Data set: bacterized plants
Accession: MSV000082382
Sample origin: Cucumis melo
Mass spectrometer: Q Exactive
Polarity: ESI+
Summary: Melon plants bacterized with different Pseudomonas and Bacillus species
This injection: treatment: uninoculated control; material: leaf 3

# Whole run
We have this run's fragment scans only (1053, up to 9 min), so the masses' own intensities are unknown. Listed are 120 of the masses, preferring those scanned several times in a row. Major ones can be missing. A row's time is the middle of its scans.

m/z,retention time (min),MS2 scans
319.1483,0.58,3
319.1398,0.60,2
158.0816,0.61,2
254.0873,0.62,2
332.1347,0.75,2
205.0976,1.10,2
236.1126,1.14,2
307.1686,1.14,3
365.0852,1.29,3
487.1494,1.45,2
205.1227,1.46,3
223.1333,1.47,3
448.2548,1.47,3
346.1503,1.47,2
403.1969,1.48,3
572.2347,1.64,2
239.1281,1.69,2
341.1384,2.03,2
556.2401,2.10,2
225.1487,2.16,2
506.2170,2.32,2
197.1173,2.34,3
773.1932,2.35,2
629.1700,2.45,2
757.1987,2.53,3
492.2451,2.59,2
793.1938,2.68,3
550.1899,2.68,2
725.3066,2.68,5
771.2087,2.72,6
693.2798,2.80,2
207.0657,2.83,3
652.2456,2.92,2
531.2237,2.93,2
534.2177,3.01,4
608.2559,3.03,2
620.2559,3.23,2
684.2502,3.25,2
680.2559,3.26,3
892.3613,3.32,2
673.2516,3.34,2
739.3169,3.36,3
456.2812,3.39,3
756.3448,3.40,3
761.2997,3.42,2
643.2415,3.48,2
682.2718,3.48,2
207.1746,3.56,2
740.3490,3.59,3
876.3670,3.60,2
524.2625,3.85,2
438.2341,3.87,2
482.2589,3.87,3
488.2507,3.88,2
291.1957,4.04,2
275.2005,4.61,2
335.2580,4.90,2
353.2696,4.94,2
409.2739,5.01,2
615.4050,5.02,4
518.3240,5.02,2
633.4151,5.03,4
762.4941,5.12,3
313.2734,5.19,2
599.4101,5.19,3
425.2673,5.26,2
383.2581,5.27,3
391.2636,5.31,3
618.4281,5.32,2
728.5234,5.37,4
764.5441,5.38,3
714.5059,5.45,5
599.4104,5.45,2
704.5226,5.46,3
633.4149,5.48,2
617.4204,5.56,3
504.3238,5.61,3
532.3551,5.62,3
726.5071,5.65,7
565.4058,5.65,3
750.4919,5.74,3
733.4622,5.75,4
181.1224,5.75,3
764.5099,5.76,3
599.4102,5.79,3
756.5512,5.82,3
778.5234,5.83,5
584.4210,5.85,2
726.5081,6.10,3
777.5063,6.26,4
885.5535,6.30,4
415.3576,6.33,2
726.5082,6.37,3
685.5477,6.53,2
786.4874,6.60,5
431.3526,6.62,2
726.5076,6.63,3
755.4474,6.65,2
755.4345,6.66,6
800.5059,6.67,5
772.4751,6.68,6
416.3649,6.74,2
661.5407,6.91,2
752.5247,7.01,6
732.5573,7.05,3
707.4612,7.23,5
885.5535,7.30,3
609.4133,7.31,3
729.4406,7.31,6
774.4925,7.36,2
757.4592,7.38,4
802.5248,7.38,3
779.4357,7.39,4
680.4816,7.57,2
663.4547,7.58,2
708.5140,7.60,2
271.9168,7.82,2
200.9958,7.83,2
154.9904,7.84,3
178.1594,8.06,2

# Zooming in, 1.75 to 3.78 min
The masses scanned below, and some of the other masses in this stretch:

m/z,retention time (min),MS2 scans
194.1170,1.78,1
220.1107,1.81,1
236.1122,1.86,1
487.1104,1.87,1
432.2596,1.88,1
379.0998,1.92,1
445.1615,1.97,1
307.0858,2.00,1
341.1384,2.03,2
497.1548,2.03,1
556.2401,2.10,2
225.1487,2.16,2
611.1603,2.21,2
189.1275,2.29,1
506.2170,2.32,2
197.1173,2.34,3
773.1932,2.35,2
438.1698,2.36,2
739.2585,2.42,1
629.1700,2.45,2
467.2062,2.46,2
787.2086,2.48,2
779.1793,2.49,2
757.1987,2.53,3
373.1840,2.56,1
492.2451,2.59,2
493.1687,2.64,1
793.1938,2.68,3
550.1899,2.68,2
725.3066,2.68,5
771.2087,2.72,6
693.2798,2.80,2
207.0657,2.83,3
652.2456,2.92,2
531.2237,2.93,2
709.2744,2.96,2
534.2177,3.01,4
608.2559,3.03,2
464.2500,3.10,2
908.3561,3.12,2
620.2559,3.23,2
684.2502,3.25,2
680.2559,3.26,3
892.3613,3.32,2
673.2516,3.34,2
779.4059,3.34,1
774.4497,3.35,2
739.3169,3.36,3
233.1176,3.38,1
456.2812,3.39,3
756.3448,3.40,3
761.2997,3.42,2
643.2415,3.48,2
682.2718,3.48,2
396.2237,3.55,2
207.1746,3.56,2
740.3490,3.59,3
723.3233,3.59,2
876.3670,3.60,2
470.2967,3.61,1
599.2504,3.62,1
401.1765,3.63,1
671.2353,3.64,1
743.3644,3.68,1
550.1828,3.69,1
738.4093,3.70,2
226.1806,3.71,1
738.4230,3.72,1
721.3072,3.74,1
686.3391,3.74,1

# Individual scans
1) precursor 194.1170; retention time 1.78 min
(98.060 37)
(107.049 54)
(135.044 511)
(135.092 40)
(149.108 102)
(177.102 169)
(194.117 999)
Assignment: The ion is C11H16NO2+. A better scan would help confirm this.
Peak assignments:
194.117 precursor
135.044 C8H7O2+ (C3H9N lost)
107.049 C7H7O+ (C4H9NO lost)
98.060 C5H8NO+ (C6H8O lost)

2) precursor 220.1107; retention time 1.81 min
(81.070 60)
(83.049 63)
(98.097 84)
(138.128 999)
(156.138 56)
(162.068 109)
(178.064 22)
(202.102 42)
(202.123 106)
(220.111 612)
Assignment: Small ions: 156.138 C9H18NO+, 138.128 C9H16N+, 98.097 C6H12N+, 83.049 C5H7O+, 81.070 C6H9+.

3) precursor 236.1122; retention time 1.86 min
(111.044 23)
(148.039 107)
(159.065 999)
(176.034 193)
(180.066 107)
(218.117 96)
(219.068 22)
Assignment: Tentatively triacetin, CC(=O)OCC(COC(C)=O)OC(C)=O (C9H14O6, [M+NH4]+). A better scan would help confirm this.
Peak assignments:
159.065 C7H11O4+ (C2H7NO2 lost)
Possible structures for C9H14O6 [M+NH4]+ (probability):
63% triacetin, CC(=O)OCC(COC(C)=O)OC(C)=O
3% 1,1-diacetyloxypropan-2-yl acetate, CC(=O)OC(C)C(OC(C)=O)OC(C)=O
34% something else

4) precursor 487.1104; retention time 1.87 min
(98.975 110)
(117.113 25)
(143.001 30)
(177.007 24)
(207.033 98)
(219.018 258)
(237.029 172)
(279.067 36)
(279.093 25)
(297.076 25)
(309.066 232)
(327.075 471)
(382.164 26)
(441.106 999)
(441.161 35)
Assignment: Reads as metal adduct ion.

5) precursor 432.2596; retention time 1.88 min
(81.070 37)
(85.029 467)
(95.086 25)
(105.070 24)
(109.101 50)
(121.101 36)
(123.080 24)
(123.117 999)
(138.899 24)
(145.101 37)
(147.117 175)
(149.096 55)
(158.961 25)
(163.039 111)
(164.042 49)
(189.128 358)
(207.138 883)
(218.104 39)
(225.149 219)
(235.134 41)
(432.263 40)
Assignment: C21H38NO8+; most likely C21H34O8 as [M+NH4]+. No structure assigned.
Peak assignments:
432.263 precursor
235.134 C14H19O3+
225.149 C13H21O3+
207.138 C13H19O2+
189.128 C13H17O+
163.039 C9H7O3+
149.096 C10H13O+
147.117 C11H15+
123.117 C9H15+
109.101 C8H13+
85.029 C4H5O2+

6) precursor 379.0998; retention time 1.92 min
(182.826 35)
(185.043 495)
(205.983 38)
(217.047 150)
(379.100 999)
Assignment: C16H20NaO9+; most likely C16H20O9 as [M+Na]+. No structure assigned.
Peak assignments:
379.100 precursor
217.047 C10H10NaO4+
185.043 C6H10NaO5+
Possible structures for C16H20O9 [M+Na]+ (probability):
35% COc1cc(C=CC(=O)O)ccc1OC1OC(CO)C(O)C(O)C1O
11% Feruloyl Hexoside, COc1cc(C=CC(=O)OC2OC(CO)C(O)C(O)C2O)ccc1O
7% COc1ccc(C=CC(=O)O)cc1OC1OC(CO)C(O)C(O)C1O
3% COc1ccc(C=CC(=O)O)c(OC2OC(CO)C(O)C(O)C2O)c1
44% something else

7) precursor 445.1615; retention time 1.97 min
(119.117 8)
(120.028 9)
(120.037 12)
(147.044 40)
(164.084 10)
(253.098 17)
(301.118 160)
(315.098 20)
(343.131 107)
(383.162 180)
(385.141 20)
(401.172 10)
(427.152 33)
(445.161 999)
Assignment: Reads as metal adduct ion.

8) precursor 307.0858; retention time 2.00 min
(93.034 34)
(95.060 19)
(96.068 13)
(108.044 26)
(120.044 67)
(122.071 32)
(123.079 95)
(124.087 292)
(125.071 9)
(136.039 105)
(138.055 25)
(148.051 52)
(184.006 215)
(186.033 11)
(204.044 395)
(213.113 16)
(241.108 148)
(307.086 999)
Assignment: [M+H]+ of C13H14N4O3S, probably Cc1cc(C)nc(NS(=O)(=O)c2ccc(NC=O)cc2)n1.
Peak assignments:
307.086 precursor
241.108 C13H13N4O+ (H2O2S lost)
213.113 C12H13N4+ (CH2O3S lost)
204.044 C6H10N3O3S+
184.006 C7H6NO3S+
148.051 C7H6N3O+
138.055 C7H8NO2+
136.039 C7H6NO2+
124.087 C6H10N3+
123.079 C6H9N3+•
122.071 C6H8N3+
120.044 C7H6NO+
108.044 C6H6NO+
95.060 C5H7N2+
93.034 C6H5O+
Possible structures for C13H14N4O3S [M+H]+ (probability):
73% Cc1cc(C)nc(NS(=O)(=O)c2ccc(NC=O)cc2)n1
27% something else

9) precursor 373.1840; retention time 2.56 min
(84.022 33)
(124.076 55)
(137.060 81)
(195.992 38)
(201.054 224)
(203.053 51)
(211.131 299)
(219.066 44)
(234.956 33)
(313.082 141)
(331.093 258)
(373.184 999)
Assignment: Losses from the precursor: C6H10O5 to 211.131. Small ions: 124.076 C7H10NO+.

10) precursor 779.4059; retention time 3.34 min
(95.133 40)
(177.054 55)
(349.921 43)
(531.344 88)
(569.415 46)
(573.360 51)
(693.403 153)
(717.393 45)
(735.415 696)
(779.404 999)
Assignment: Losses from the precursor: CO2 to 735.415, C3H2O3 to 693.403.

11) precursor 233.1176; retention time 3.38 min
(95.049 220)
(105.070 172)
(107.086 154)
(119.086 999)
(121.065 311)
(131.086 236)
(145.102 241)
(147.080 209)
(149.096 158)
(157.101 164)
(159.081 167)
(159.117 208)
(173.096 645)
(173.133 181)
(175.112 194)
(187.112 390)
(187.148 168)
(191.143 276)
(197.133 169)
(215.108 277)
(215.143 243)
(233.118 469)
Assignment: The ion is C14H17O3+. A better scan would help confirm this.
Peak assignments:
233.118 precursor
215.108 C14H15O2+ (H2O lost)
187.112 C13H15O+ (CH2O2 lost)
175.112 C12H15O+ (C2H2O2 lost)
173.096 C12H13O+ (C2H4O2 lost)
159.117 C12H15+ (C2H2O3 lost)
159.081 C11H11O+ (C3H6O2 lost)
157.101 C12H13+ (C2H4O3 lost)
149.096 C10H13O+ (C4H4O2 lost)
147.080 C10H11O+ (C4H6O2 lost)
145.102 C11H13+ (C3H4O3 lost)
131.086 C10H11+
121.065 C8H9O+
119.086 C9H11+
107.086 C8H11+
105.070 C8H9+
95.049 C6H7O+

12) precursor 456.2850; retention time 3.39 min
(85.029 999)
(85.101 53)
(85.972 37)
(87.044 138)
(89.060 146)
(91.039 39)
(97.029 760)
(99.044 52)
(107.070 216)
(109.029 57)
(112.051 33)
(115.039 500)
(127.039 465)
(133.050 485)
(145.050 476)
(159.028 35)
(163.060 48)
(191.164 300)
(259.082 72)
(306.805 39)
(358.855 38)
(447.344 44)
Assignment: Small ions: 127.039 C6H7O3+, 115.039 C5H7O3+, 109.029 C6H5O2+, 107.070 C4H11O3+, 97.029 C5H5O2+, 89.060 C4H9O2+, 87.044 C4H7O2+, 85.101 C6H13+, 85.029 C4H5O2+.

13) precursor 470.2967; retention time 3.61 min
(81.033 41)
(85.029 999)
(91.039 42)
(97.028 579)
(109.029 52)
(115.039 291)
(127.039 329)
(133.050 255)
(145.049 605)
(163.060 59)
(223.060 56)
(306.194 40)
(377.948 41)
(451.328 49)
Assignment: C21H44NO10+; most likely C21H40O10 as [M+NH4]+. No structure assigned. Class: Fatty Acyls.
Peak assignments:
223.060 C11H11O5+
163.060 C6H11O5+
145.049 C6H9O4+
133.050 C5H9O4+
127.039 C6H7O3+
115.039 C5H7O3+
109.029 C6H5O2+
97.028 C5H5O2+
91.039 C3H7O3+
85.029 C4H5O2+
81.033 C5H5O+

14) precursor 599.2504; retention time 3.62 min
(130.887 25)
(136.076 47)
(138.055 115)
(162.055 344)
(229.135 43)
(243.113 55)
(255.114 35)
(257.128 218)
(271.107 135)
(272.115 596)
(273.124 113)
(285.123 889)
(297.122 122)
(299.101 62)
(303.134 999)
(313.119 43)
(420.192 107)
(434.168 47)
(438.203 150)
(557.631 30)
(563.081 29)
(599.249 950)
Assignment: C33H35N4O7+; most likely C33H34N4O7 as [M+H]+. No structure assigned.
Peak assignments:
599.249 precursor
438.203 C24H28N3O5+
420.192 C24H26N3O4+
313.119 C17H17N2O4+
303.134 C16H19N2O4+
297.122 C14H19NO6+•
285.123 C16H17N2O3+
273.124 C15H17N2O3+
272.115 C15H16N2O3+•
271.107 C15H15N2O3+
257.128 C15H17N2O2+
243.113 C14H15N2O2+
162.055 C9H8NO2+
138.055 C7H8NO2+
136.076 C8H10NO+
Possible structures for C33H34N4O7 [M+H]+ (probability):
6% C=CC1=C(C)C(=Cc2[nH]c(C=C3N=C(C=C4NC(=O)C(C)=C4C4CO4)C(C)=C3CCC(=O)O)c(CCC(=O)O)c2C)NC1=O (in silico)
3% C=CC1=C(C)C(=Cc2[nH]c(C(=O)c3[nH]c(C=C4NC(=O)C(C)=C4CCC(=O)O)c(CCC(=O)O)c3C)c(C)c2C=C)NC1=O
3% C=CC1=C(C)C(=Cc2[nH]c(C(=O)c3[nH]c(C=C4NC(=O)C(C)=C4C=C)c(C)c3CCC(=O)O)c(CCC(=O)O)c2C)NC1=O
88% something else

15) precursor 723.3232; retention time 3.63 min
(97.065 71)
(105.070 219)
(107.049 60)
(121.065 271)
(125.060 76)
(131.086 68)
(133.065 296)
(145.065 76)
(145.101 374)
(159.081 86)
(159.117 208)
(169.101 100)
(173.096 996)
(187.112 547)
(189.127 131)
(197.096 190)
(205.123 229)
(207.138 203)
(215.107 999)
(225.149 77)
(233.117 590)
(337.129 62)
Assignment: Formula candidates: C36H51O15+ 0.73. If right, neutral C36H50O15, [M+H]+. Under C36H51O15+: fragment formulas: 337.129 C17H21O7+, 233.117 C14H17O3+, 225.149 C13H21O3+, 215.107 C14H15O2+, 207.138 C13H19O2+, 205.123 C13H17O2+, 197.096 C14H13O+, 189.127 C13H17O+, 187.112 C13H15O+, 173.096 C12H13O+, 169.101 C13H13+, 159.117 C12H15+, 159.081 C11H11O+, 145.101 C11H13+, 145.065 C10H9O+, 133.065 C9H9O+, 131.086 C10H11+, 125.060 C7H9O2+, 121.065 C8H9O+, 107.049 C7H7O+, 105.070 C8H9+, 97.065 C6H9O+.

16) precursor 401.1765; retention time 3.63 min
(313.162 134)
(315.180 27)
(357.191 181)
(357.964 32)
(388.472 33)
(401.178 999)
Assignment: Tentative composition C17H30NaO9+. Another ion of the same compound would help confirm this.

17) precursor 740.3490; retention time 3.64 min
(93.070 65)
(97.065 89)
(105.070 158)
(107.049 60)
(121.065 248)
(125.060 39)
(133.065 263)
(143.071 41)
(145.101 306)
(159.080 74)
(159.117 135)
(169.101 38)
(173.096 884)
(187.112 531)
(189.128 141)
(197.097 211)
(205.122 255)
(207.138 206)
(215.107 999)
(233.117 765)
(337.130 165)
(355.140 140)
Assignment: Tentative composition C36H54NO15+.
Peak assignments:
355.140 C17H23O8+
337.130 C17H21O7+
233.117 C14H17O3+
215.107 C14H15O2+
207.138 C13H19O2+
205.122 C13H17O2+
197.097 C14H13O+
189.128 C13H17O+
187.112 C13H15O+
173.096 C12H13O+
159.117 C12H15+
159.080 C11H11O+
145.101 C11H13+
143.071 C7H11O3+
133.065 C9H9O+
121.065 C8H9O+
107.049 C7H7O+
105.070 C8H9+
97.065 C6H9O+
93.070 C7H9+

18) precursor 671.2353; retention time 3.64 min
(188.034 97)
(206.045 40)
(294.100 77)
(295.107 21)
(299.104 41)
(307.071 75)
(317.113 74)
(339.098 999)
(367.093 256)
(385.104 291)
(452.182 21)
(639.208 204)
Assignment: Tentative composition C35H35N4O10+.
Peak assignments:
639.208 C34H31N4O9+ (CH4O lost)
385.104 C19H17N2O7+
367.093 C19H15N2O6+
339.098 C18H15N2O5+
317.113 C16H17N2O5+
307.071 C17H11N2O4+
299.104 C16H15N2O4+
206.045 C10H8NO4+
188.034 C10H6NO3+

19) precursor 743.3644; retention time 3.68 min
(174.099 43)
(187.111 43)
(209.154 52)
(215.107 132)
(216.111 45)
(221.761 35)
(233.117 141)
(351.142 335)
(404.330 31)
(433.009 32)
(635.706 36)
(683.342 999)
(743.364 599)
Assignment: Tentatively Cucurbitacin B 2-O-beta-D-glucoside, CC(=O)OC(C)(C)C=CC(=O)C(C)(O)C1C(O)CC2(C)C3CC=C4C(CC(OC5OC(CO)C(O)C(O)C5O)C(=O)C4(C)C)C3(C)C(=O)CC12C or a related isomer (C38H56O13, [M+Na]+).
Peak assignments:
743.364 precursor
683.342 C36H52NaO11+ (C2H4O2 lost)
351.142 C16H24NaO7+
233.117 C14H17O3+
215.107 C14H15O2+
209.154 C13H21O2+
187.111 C13H15O+

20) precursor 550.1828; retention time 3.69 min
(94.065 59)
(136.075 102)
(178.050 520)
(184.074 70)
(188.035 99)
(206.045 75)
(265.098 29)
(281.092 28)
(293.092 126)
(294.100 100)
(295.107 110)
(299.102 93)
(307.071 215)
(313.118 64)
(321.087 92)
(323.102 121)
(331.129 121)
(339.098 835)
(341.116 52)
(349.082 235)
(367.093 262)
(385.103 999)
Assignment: C28H28N3O9+; most likely C28H27N3O9 as [M+H]+. No structure assigned.
Peak assignments:
385.103 C19H17N2O7+
367.093 C19H15N2O6+
349.082 C19H13N2O5+
339.098 C18H15N2O5+
331.129 C17H19N2O5+
323.102 C18H15N2O4+
321.087 C18H13N2O4+
313.118 C17H17N2O4+
307.071 C17H11N2O4+
299.102 C16H15N2O4+
295.107 C17H15N2O3+
294.100 C17H14N2O3+•
293.092 C17H13N2O3+
206.045 C10H8NO4+
188.035 C10H6NO3+
178.050 C9H8NO3+
136.075 C8H10NO+
94.065 C6H8N+

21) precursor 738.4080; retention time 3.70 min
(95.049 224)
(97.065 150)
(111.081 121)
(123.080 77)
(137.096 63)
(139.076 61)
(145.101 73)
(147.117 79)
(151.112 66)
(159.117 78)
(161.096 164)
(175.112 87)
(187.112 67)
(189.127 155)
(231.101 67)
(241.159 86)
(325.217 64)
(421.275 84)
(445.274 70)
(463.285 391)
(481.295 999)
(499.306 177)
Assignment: Comes out with scan 19, and the two masses fit one molecule, C38H56O13, as [M+Na]+ there and [M+NH4]+ here. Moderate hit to Cucurbitacin B 2-O-beta-D-glucoside, CC(=O)OC(C)(C)C=CC(=O)C(C)(O)C1C(O)CC2(C)C3CC=C4C(CC(OC5OC(CO)C(O)C(O)C5O)C(=O)C4(C)C)C3(C)C(=O)CC12C; C38H56O13 as [M+NH4]+. The formula is firmer than the structure.
Peak assignments:
481.295 C30H41O5+
421.275 C28H37O3+
325.217 C22H29O2+
241.159 C17H21O+
231.101 C14H15O3+
189.127 C13H17O+
187.112 C13H15O+
175.112 C12H15O+
161.096 C11H13O+
159.117 C12H15+
151.112 C10H15O+
147.117 C11H15+
145.101 C11H13+
139.076 C8H11O2+
137.096 C9H13O+
123.080 C8H11O+
111.081 C7H11O+
97.065 C6H9O+
95.049 C6H7O+

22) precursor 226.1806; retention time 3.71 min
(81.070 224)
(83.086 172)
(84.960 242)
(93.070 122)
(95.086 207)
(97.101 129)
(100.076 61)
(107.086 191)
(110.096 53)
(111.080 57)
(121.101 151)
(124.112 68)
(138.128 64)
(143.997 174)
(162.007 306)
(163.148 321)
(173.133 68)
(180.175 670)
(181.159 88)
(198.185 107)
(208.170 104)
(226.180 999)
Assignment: Tentative composition C13H24NO2+.
Peak assignments:
226.180 precursor
208.170 C13H22NO+ (H2O lost)
198.185 C12H24NO+ (CO lost)
181.159 C12H21O+ (CH3NO lost)
180.175 C12H22N+ (CH2O2 lost)
173.133 C13H17+ (2 H2O + NH3 lost)
163.148 C12H19+ (CH5NO2 lost)
138.128 C9H16N+ (C4H8O2 lost)
124.112 C8H14N+
121.101 C9H13+
111.080 C7H11O+
110.096 C7H12N+
107.086 C8H11+
100.076 C5H10NO+
97.101 C7H13+
95.086 C7H11+
93.070 C7H9+
83.086 C6H11+
81.070 C6H9+

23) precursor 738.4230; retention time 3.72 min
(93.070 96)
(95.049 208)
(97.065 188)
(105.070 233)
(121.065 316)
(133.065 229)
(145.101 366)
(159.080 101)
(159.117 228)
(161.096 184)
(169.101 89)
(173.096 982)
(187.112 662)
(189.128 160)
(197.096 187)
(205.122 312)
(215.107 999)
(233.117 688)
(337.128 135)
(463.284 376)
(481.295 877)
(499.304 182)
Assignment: Small ions: 169.101 C13H13+, 159.117 C12H15+, 145.101 C11H13+, 121.065 C8H9O+, 105.070 C8H9+, 97.065 C6H9O+, 95.049 C6H7O+, 93.070 C7H9+. Formula candidates: C42H60NO10+ 0.44.

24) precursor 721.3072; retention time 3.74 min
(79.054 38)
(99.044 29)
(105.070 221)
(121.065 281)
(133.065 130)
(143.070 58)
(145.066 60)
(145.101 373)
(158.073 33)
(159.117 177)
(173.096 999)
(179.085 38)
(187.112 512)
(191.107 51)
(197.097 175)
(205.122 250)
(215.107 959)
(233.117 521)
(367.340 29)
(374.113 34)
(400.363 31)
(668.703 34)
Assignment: Formula candidates: C36H49O15+ 0.72. If right, neutral C36H48O15, [M+H]+. Under C36H49O15+: assigned ions: 233.117 C14H17O3+, 215.107 C14H15O2+, 205.122 C13H17O2+, 197.097 C14H13O+, 191.107 C12H15O2+, 187.112 C13H15O+, 173.096 C12H13O+, 159.117 C12H15+, 145.101 C11H13+, 145.066 C10H9O+, 143.070 C7H11O3+, 133.065 C9H9O+, 121.065 C8H9O+, 105.070 C8H9+.

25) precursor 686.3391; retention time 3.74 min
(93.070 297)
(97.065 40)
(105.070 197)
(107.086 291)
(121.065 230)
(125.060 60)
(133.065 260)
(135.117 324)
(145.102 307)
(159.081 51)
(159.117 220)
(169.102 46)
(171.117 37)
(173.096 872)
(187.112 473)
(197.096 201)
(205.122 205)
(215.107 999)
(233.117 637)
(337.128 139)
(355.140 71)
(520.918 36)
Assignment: Formula candidates: C33H52NO14+ 0.69. If right, neutral C33H48O14, [M+NH4]+. Under C33H52NO14+: fragment formulas: 355.140 C17H23O8+, 337.128 C17H21O7+, 233.117 C14H17O3+, 215.107 C14H15O2+, 205.122 C13H17O2+, 197.096 C14H13O+, 187.112 C13H15O+, 173.096 C12H13O+, 169.102 C13H13+, 159.117 C12H15+, 159.081 C11H11O+, 145.102 C11H13+, 135.117 C10H15+, 133.065 C9H9O+, 125.060 C7H9O2+, 121.065 C8H9O+, 107.086 C8H11+, 105.070 C8H9+, 93.070 C7H9+.

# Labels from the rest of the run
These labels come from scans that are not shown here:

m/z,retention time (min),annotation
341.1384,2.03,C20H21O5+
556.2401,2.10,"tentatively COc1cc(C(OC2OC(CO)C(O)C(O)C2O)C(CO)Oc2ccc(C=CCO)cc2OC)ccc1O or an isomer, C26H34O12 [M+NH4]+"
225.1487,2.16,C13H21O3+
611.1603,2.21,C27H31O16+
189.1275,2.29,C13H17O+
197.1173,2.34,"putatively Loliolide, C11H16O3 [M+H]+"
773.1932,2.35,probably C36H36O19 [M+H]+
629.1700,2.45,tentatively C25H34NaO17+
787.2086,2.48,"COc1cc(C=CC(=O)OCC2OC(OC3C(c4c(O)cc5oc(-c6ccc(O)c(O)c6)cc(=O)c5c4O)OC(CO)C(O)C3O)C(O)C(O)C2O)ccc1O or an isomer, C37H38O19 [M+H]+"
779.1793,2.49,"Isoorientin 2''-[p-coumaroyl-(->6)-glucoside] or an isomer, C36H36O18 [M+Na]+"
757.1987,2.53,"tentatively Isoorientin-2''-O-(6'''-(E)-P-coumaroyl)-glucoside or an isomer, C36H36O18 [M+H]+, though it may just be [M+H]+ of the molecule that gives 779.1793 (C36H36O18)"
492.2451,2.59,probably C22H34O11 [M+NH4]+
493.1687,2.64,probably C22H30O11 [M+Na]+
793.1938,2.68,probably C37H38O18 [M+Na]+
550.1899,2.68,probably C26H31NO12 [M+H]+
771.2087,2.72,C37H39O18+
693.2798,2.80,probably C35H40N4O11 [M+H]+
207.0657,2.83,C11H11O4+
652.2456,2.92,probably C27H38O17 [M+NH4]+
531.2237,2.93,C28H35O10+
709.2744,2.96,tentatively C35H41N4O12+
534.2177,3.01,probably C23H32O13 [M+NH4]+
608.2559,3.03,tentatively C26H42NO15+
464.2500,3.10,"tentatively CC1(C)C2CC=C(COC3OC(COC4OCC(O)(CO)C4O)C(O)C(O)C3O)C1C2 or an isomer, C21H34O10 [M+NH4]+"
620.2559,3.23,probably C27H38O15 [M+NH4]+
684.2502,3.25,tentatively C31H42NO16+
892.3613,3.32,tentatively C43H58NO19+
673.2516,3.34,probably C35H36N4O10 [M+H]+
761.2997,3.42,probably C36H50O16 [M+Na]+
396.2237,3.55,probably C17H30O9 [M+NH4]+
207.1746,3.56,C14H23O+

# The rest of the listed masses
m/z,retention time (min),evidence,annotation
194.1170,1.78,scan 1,probably C11H16NO2+
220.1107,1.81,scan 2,unlabelled
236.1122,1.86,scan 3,"tentatively triacetin, C9H14O6 [M+NH4]+"
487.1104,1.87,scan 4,probably a metal adduct ion
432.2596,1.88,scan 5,probably C21H34O8 [M+NH4]+
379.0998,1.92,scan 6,probably C16H20O9 [M+Na]+
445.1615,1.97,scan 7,probably a metal adduct ion
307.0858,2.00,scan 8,"likely Cc1cc(C)nc(NS(=O)(=O)c2ccc(NC=O)cc2)n1, C13H14N4O3S [M+H]+"
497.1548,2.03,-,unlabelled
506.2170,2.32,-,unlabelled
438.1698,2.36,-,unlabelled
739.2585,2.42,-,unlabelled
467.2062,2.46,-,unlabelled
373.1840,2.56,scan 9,unlabelled
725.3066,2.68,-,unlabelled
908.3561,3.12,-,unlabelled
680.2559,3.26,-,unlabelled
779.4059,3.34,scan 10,unlabelled
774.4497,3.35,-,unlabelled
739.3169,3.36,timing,probably [M+H]+ of the molecule that gives 761.2997 (C36H50O16)
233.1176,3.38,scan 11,probably C14H17O3+
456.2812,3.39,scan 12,unlabelled
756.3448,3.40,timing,probably [M+NH4]+ of the molecule that gives 761.2997 (C36H50O16)
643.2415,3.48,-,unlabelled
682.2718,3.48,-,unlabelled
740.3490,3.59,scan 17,tentatively C36H54NO15+
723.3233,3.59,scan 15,unlabelled
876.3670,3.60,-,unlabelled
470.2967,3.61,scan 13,probably C21H40O10 [M+NH4]+
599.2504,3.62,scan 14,probably C33H34N4O7 [M+H]+
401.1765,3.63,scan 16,tentatively C17H30NaO9+
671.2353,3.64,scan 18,tentatively C35H35N4O10+
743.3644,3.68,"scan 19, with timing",probably [M+Na]+ of the molecule that gives 738.4093 (tentatively Cucurbitacin B 2-O-beta-D-glucoside or an isomer)
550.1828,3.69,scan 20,probably C28H27N3O9 [M+H]+
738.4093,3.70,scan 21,"tentatively Cucurbitacin B 2-O-beta-D-glucoside or an isomer, C38H56O13 [M+NH4]+"
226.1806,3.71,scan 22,tentatively C13H24NO2+
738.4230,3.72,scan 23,unlabelled
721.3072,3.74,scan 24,unlabelled
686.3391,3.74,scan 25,unlabelled

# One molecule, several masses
- At 3.42 min, 3 masses probably come from one molecule, C36H50O16: 761.2997 [M+Na]+, 739.3169 [M+H]+ and 756.3448 [M+NH4]+.
- At 3.70 min, 2 masses probably come from one molecule, tentatively Cucurbitacin B 2-O-beta-D-glucoside or an isomer (C38H56O13): 738.4093 [M+NH4]+ and 743.3644 [M+Na]+.